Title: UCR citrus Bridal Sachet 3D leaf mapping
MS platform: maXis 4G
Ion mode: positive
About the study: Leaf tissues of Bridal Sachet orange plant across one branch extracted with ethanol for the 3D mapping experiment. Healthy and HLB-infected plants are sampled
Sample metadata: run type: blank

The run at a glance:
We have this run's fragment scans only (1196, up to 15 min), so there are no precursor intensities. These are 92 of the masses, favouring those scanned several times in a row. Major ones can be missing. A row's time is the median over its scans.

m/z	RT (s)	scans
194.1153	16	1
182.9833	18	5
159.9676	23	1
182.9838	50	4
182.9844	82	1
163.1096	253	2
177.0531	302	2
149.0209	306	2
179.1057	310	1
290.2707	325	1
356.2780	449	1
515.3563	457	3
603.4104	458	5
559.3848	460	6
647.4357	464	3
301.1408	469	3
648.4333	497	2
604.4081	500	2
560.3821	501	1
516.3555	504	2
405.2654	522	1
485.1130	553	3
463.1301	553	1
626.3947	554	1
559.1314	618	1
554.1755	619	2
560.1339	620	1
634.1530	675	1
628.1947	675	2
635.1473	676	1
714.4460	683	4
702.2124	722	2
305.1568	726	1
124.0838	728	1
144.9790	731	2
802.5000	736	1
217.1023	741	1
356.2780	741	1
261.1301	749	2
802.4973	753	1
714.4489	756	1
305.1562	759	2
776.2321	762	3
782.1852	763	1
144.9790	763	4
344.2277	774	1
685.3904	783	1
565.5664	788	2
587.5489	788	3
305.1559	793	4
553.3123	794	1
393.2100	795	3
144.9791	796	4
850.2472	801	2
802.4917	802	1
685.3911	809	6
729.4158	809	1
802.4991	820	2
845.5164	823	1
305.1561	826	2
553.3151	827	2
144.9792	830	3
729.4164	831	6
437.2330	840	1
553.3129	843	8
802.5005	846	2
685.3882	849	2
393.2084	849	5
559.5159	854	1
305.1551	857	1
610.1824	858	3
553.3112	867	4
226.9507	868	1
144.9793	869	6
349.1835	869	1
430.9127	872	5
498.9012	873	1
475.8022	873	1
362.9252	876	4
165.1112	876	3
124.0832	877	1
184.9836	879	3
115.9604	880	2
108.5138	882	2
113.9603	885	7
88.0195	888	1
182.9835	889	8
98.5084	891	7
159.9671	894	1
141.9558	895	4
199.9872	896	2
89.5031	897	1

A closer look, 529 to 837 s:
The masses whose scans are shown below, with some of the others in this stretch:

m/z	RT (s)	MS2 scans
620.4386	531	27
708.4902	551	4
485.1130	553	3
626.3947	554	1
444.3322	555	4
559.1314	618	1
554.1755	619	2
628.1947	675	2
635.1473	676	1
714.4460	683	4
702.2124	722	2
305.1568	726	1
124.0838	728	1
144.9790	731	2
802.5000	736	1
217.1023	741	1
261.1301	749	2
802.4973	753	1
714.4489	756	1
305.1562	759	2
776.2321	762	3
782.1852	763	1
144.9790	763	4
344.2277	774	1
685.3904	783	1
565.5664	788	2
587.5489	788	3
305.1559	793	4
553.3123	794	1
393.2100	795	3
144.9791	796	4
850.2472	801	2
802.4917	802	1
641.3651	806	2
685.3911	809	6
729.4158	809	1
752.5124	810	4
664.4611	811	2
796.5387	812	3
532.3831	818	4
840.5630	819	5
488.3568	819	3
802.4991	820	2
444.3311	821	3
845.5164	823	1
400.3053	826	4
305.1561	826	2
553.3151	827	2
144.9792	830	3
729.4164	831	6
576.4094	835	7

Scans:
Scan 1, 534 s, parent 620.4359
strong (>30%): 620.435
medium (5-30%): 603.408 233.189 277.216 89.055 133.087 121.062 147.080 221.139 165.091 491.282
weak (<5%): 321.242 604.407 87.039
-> Composition C32H62NO10+; not identified further. (p = 0.99).
Assigned peaks: 147.080 C10H11O+; 221.139 C10H21O5+; 277.216 C18H29O2+; 321.242 C20H33O3+; 491.282 C24H43O10+; 603.408 C32H59O10+ loss of NH3; 604.407 C31H58NO10+ loss of CH4; 620.435 C32H62NO10+ precursor

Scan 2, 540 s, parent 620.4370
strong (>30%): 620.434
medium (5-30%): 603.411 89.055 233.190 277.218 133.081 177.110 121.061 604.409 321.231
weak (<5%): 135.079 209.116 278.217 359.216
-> Composition C32H62NO10+; not identified further. (p = 0.99).
Assigned peaks: 135.079 C9H11O+; 209.116 C12H17O3+; 277.218 C18H29O2+; 603.411 C32H59O10+ loss of NH3; 604.409 C31H58NO10+ loss of CH4; 620.434 C32H62NO10+ precursor

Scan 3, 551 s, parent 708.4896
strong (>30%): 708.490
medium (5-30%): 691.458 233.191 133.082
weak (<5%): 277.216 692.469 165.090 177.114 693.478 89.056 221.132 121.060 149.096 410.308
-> Composition C36H70NO12+; not identified further. (p = 0.98).
Assigned peaks: 149.096 C10H13O+; 221.132 C17H17+; 277.216 C18H29O2+; 410.308 C20H44NO7+; 691.458 C36H67O12+ loss of NH3; 708.490 C36H70NO12+ precursor

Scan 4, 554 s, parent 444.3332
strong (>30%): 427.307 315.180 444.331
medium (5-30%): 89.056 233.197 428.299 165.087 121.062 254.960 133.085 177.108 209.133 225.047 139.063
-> Composition C24H46NO6+; not identified further. (p = 1.00).
Assigned peaks: 209.133 C16H17+; 315.180 C16H27O6+; 427.307 C24H43O6+ loss of NH3; 428.299 C23H42NO6+ loss of CH4; 444.331 C24H46NO6+ precursor

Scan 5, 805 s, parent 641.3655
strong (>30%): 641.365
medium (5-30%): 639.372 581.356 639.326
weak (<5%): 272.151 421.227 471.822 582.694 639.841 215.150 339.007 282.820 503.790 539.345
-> Composition C32H58KO10+; not identified further. Another ion of the same compound would help confirm this.

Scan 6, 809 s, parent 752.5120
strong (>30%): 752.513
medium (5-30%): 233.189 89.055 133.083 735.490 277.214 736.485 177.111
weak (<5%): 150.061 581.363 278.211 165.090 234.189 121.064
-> Tentative composition C38H74NO13+. (p = 0.54).
Assigned peaks: 277.214 C18H29O2+; 278.211 C17H28NO2+; 735.490 C38H71O13+ loss of NH3; 736.485 C37H70NO13+ loss of CH4; 752.513 C38H74NO13+ precursor

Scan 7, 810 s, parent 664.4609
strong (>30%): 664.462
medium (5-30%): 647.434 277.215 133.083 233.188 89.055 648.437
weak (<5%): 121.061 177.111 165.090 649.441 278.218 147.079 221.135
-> [M+NH4]+ of C34H62O11; best candidate, uncertain: Oxtoxynol-10, CC(C)(C)CC(C)(C)c1ccc(OCCOCCOCCOCCOCCOCCOCCOCCOCCOCCO)cc1. (p = 0.60). Likely class: Benzene and substituted derivatives.
Assigned peaks: 147.079 C10H11O+; 277.215 C18H29O2+; 647.434 C34H63O11+ loss of NH3; 664.462 C34H66NO11+ precursor
Chance of each structure for C34H62O11 [M+NH4]+: Oxtoxynol-10, CC(C)(C)CC(C)(C)c1ccc(OCCOCCOCCOCCOCCOCCOCCOCCOCCOCCO)cc1 60%; CCCCCCCCc1ccc(OCCOCCOCCOCCOCCOCCOCCOCCOCCOCCO)cc1 10%; CCCCCC(C)(C)c1ccc(OCCOCCOCCOCCOCCOCCOCCOCCOCCOCCO)cc1 4%; other 26%

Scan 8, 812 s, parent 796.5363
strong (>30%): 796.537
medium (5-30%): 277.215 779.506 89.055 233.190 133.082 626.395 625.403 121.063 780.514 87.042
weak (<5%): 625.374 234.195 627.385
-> Composition C40H78NO14+; not identified further. A better scan would help confirm this. (p = 0.93).
Assigned peaks: 277.215 C18H29O2+; 625.374 C30H57O13+; 779.506 C40H75O14+ loss of NH3; 780.514 C39H74NO14+ loss of CH4; 796.537 C40H78NO14+ precursor

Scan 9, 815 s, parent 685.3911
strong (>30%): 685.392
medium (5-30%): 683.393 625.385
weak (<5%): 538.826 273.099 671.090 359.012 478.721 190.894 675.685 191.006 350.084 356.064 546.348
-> Composition C34H62KO11+; not identified further. Another ion of the same compound would help confirm this.

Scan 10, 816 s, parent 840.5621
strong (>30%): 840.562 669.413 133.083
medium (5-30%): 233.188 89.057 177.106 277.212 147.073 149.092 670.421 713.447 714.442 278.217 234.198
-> Tentative composition C42H82NO15+. A better scan would help confirm this. Some main peaks are unassigned, so the spectrum may be mixed.

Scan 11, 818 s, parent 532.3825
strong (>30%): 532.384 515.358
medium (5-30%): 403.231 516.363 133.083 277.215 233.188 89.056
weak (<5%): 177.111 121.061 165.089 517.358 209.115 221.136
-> Likely CC(C)(C)CC(C)(C)c1ccc(OCCOCCOCCOCCOCCOCCOCCO)cc1 (C28H50O8, [M+NH4]+). (p = 0.76).
Assigned peaks: 277.215 C18H29O2+ (*CCOCCOc1ccc(C(C)(C)CC(C)(C)C)cc1); 403.231 C20H35O8+ (*c1ccc(OCCOCCOCCOCCOCCOCCOCCO)cc1); 515.358 C28H51O8+ loss of NH3; 532.384 C28H54NO8+ precursor
Chance of each structure for C28H50O8 [M+NH4]+: CC(C)(C)CC(C)(C)c1ccc(OCCOCCOCCOCCOCCOCCOCCO)cc1 76%; CCCCCC(C)(C)c1ccc(OCCOCCOCCOCCOCCOCCOCCO)cc1 4%; other 20%

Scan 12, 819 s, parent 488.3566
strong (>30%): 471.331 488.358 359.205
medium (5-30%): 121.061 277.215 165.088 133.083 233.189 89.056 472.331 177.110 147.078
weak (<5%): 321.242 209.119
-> Likely CC(C)(C)CC(C)(C)c1ccc(OCCOCCOCCOCCOCCOCCO)cc1 (C26H46O7, [M+NH4]+). A better scan would help confirm this. (p = 0.73).
Assigned peaks: 359.205 C18H31O7+ (*c1ccc(OCCOCCOCCOCCOCCOCCO)cc1); 471.331 C26H47O7+ loss of NH3; 488.358 C26H50NO7+ precursor
Chance of each structure for C26H46O7 [M+NH4]+: CC(C)(C)CC(C)(C)c1ccc(OCCOCCOCCOCCOCCOCCO)cc1 73%; other 27%

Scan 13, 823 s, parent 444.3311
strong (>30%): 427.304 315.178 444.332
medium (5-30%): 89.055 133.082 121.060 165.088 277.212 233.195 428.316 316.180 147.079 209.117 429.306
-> Likely CC(C)(C)CC(C)(C)c1ccc(OCCOCCOCCOCCOCCO)cc1 (C24H42O6, [M+NH4]+). (p = 0.72). Likely class: Benzene and substituted derivatives. A better scan would help confirm this.
Assigned peaks: 147.079 C10H11O+; 209.117 C12H17O3+; 315.178 C16H27O6+ (*c1ccc(OCCOCCOCCOCCOCCO)cc1); 427.304 C24H43O6+ loss of NH3; 444.332 C24H46NO6+ precursor
Chance of each structure for C24H42O6 [M+NH4]+: CC(C)(C)CC(C)(C)c1ccc(OCCOCCOCCOCCOCCO)cc1 72%; other 28%

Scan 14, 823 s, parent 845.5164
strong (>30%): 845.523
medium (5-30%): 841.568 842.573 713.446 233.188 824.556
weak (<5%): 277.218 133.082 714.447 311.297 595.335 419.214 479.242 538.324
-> Tentative composition C42H78NaO15+. Another ion of the same compound would help confirm this.

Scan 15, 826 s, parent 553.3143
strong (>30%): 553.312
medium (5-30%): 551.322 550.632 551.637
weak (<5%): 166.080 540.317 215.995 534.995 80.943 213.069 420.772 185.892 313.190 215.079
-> Composition C28H50KO8+; not identified further. Another ion of the same compound would help confirm this.

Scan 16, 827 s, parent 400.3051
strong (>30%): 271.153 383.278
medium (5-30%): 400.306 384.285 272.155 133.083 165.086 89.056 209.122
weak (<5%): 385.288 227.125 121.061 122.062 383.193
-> [M+NH4]+ of C22H38O5; best candidate, uncertain: Triton X-45(n=4), CC(C)(C)CC(C)(C)c1ccc(OCCOCCOCCOCCO)cc1. A better scan would help confirm this. (p = 0.52).
Assigned peaks: 271.153 C14H23O5+; 383.278 C22H39O5+ loss of NH3; 400.306 C22H42NO5+ precursor
Chance of each structure for C22H38O5 [M+NH4]+: Triton X-45(n=4), CC(C)(C)CC(C)(C)c1ccc(OCCOCCOCCOCCO)cc1 52%; other 48%

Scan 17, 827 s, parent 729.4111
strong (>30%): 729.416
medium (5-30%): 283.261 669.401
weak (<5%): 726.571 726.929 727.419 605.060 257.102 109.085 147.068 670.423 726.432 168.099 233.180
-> Composition C36H66KO12+; not identified further. Another ion of the same compound would help confirm this.

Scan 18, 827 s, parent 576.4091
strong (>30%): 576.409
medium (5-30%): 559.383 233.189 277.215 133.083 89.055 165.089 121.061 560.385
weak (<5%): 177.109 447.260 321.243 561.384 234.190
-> Likely Anapoe-X-114, CC(C)(C)CC(C)(C)c1ccc(OCCOCCOCCOCCOCCOCCOCCOCCO)cc1 (C30H54O9, [M+NH4]+). (p = 0.74).
Assigned peaks: 277.215 C18H29O2+ (*CCOCCOc1ccc(C(C)(C)CC(C)(C)C)cc1); 447.260 C22H39O9+ (*c1ccc(OCCOCCOCCOCCOCCOCCOCCOCCO)cc1); 559.383 C30H55O9+ loss of NH3
Chance of each structure for C30H54O9 [M+NH4]+: Anapoe-X-114, CC(C)(C)CC(C)(C)c1ccc(OCCOCCOCCOCCOCCOCCOCCOCCO)cc1 74%; CCCCCCCCc1ccc(OCCOCCOCCOCCOCCOCCOCCOCCO)cc1 4%; other 22%

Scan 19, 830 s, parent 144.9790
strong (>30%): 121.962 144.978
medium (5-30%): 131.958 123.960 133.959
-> Reads as inorganic or metal-containing ion. A better scan would help confirm this. (p = 0.77)

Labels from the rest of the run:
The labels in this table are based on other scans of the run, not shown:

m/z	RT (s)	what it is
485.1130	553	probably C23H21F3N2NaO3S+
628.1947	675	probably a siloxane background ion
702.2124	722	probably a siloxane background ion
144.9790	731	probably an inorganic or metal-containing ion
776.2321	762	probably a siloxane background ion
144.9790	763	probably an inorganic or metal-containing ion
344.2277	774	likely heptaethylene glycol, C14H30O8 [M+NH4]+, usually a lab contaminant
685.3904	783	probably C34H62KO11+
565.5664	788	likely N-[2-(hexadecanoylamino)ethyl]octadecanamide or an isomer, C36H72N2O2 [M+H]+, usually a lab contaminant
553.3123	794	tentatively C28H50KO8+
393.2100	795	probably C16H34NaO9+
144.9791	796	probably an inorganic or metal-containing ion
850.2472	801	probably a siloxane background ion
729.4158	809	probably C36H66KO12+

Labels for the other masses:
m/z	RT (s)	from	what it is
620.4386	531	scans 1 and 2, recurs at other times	C32H62NO10+ (perhaps background, or a peak's tail)
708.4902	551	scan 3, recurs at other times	C36H70NO12+ (perhaps background, or a peak's tail)
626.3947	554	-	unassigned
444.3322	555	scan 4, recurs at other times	C24H46NO6+ (perhaps background, or a peak's tail)
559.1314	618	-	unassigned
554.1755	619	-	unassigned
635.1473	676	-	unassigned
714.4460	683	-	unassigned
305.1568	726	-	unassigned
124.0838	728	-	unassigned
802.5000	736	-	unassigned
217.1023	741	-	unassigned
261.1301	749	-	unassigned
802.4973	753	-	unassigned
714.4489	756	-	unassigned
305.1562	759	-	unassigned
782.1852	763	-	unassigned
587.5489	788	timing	probably [M+Na]+ of the molecule that gives 565.5664 (likely N-[2-(hexadecanoylamino)ethyl]octadecanamide or an isomer), usually a lab contaminant
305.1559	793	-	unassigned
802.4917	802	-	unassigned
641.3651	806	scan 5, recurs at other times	probably C32H58KO10+ (perhaps background, or a peak's tail)
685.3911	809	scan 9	probably C34H62KO11+
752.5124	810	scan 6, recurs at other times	tentatively C38H74NO13+ (perhaps background, or a peak's tail)
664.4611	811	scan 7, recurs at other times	tentatively Oxtoxynol-10, C34H62O11 [M+NH4]+, usually a lab contaminant (perhaps background, or a peak's tail)
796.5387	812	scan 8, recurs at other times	probably C40H78NO14+ (perhaps background, or a peak's tail)
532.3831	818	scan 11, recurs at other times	likely CC(C)(C)CC(C)(C)c1ccc(OCCOCCOCCOCCOCCOCCOCCO)cc1, C28H50O8 [M+NH4]+, usually a lab contaminant (perhaps background, or a peak's tail)
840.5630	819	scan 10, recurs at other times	tentatively C42H82NO15+ (the spectrum may be mixed) (perhaps background, or a peak's tail)
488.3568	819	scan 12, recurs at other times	likely CC(C)(C)CC(C)(C)c1ccc(OCCOCCOCCOCCOCCOCCO)cc1, C26H46O7 [M+NH4]+, usually a lab contaminant (perhaps background, or a peak's tail)
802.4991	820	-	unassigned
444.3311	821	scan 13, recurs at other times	likely CC(C)(C)CC(C)(C)c1ccc(OCCOCCOCCOCCOCCO)cc1, C24H42O6 [M+NH4]+, usually a lab contaminant (perhaps background, or a peak's tail)
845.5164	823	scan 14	tentatively C42H78NaO15+
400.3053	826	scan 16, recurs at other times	tentatively Triton X-45(n=4), C22H38O5 [M+NH4]+, usually a lab contaminant (perhaps background, or a peak's tail)
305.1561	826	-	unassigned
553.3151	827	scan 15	probably C28H50KO8+
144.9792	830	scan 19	probably an inorganic or metal-containing ion
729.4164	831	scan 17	probably C36H66KO12+
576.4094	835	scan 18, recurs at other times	likely Anapoe-X-114, C30H54O9 [M+NH4]+, usually a lab contaminant (perhaps background, or a peak's tail)

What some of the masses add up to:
- At 788 s, 2 masses probably come from one molecule, likely N-[2-(hexadecanoylamino)ethyl]octadecanamide or an isomer (C36H72N2O2), usually a lab contaminant: 565.5664 [M+H]+ and 587.5489 [M+Na]+.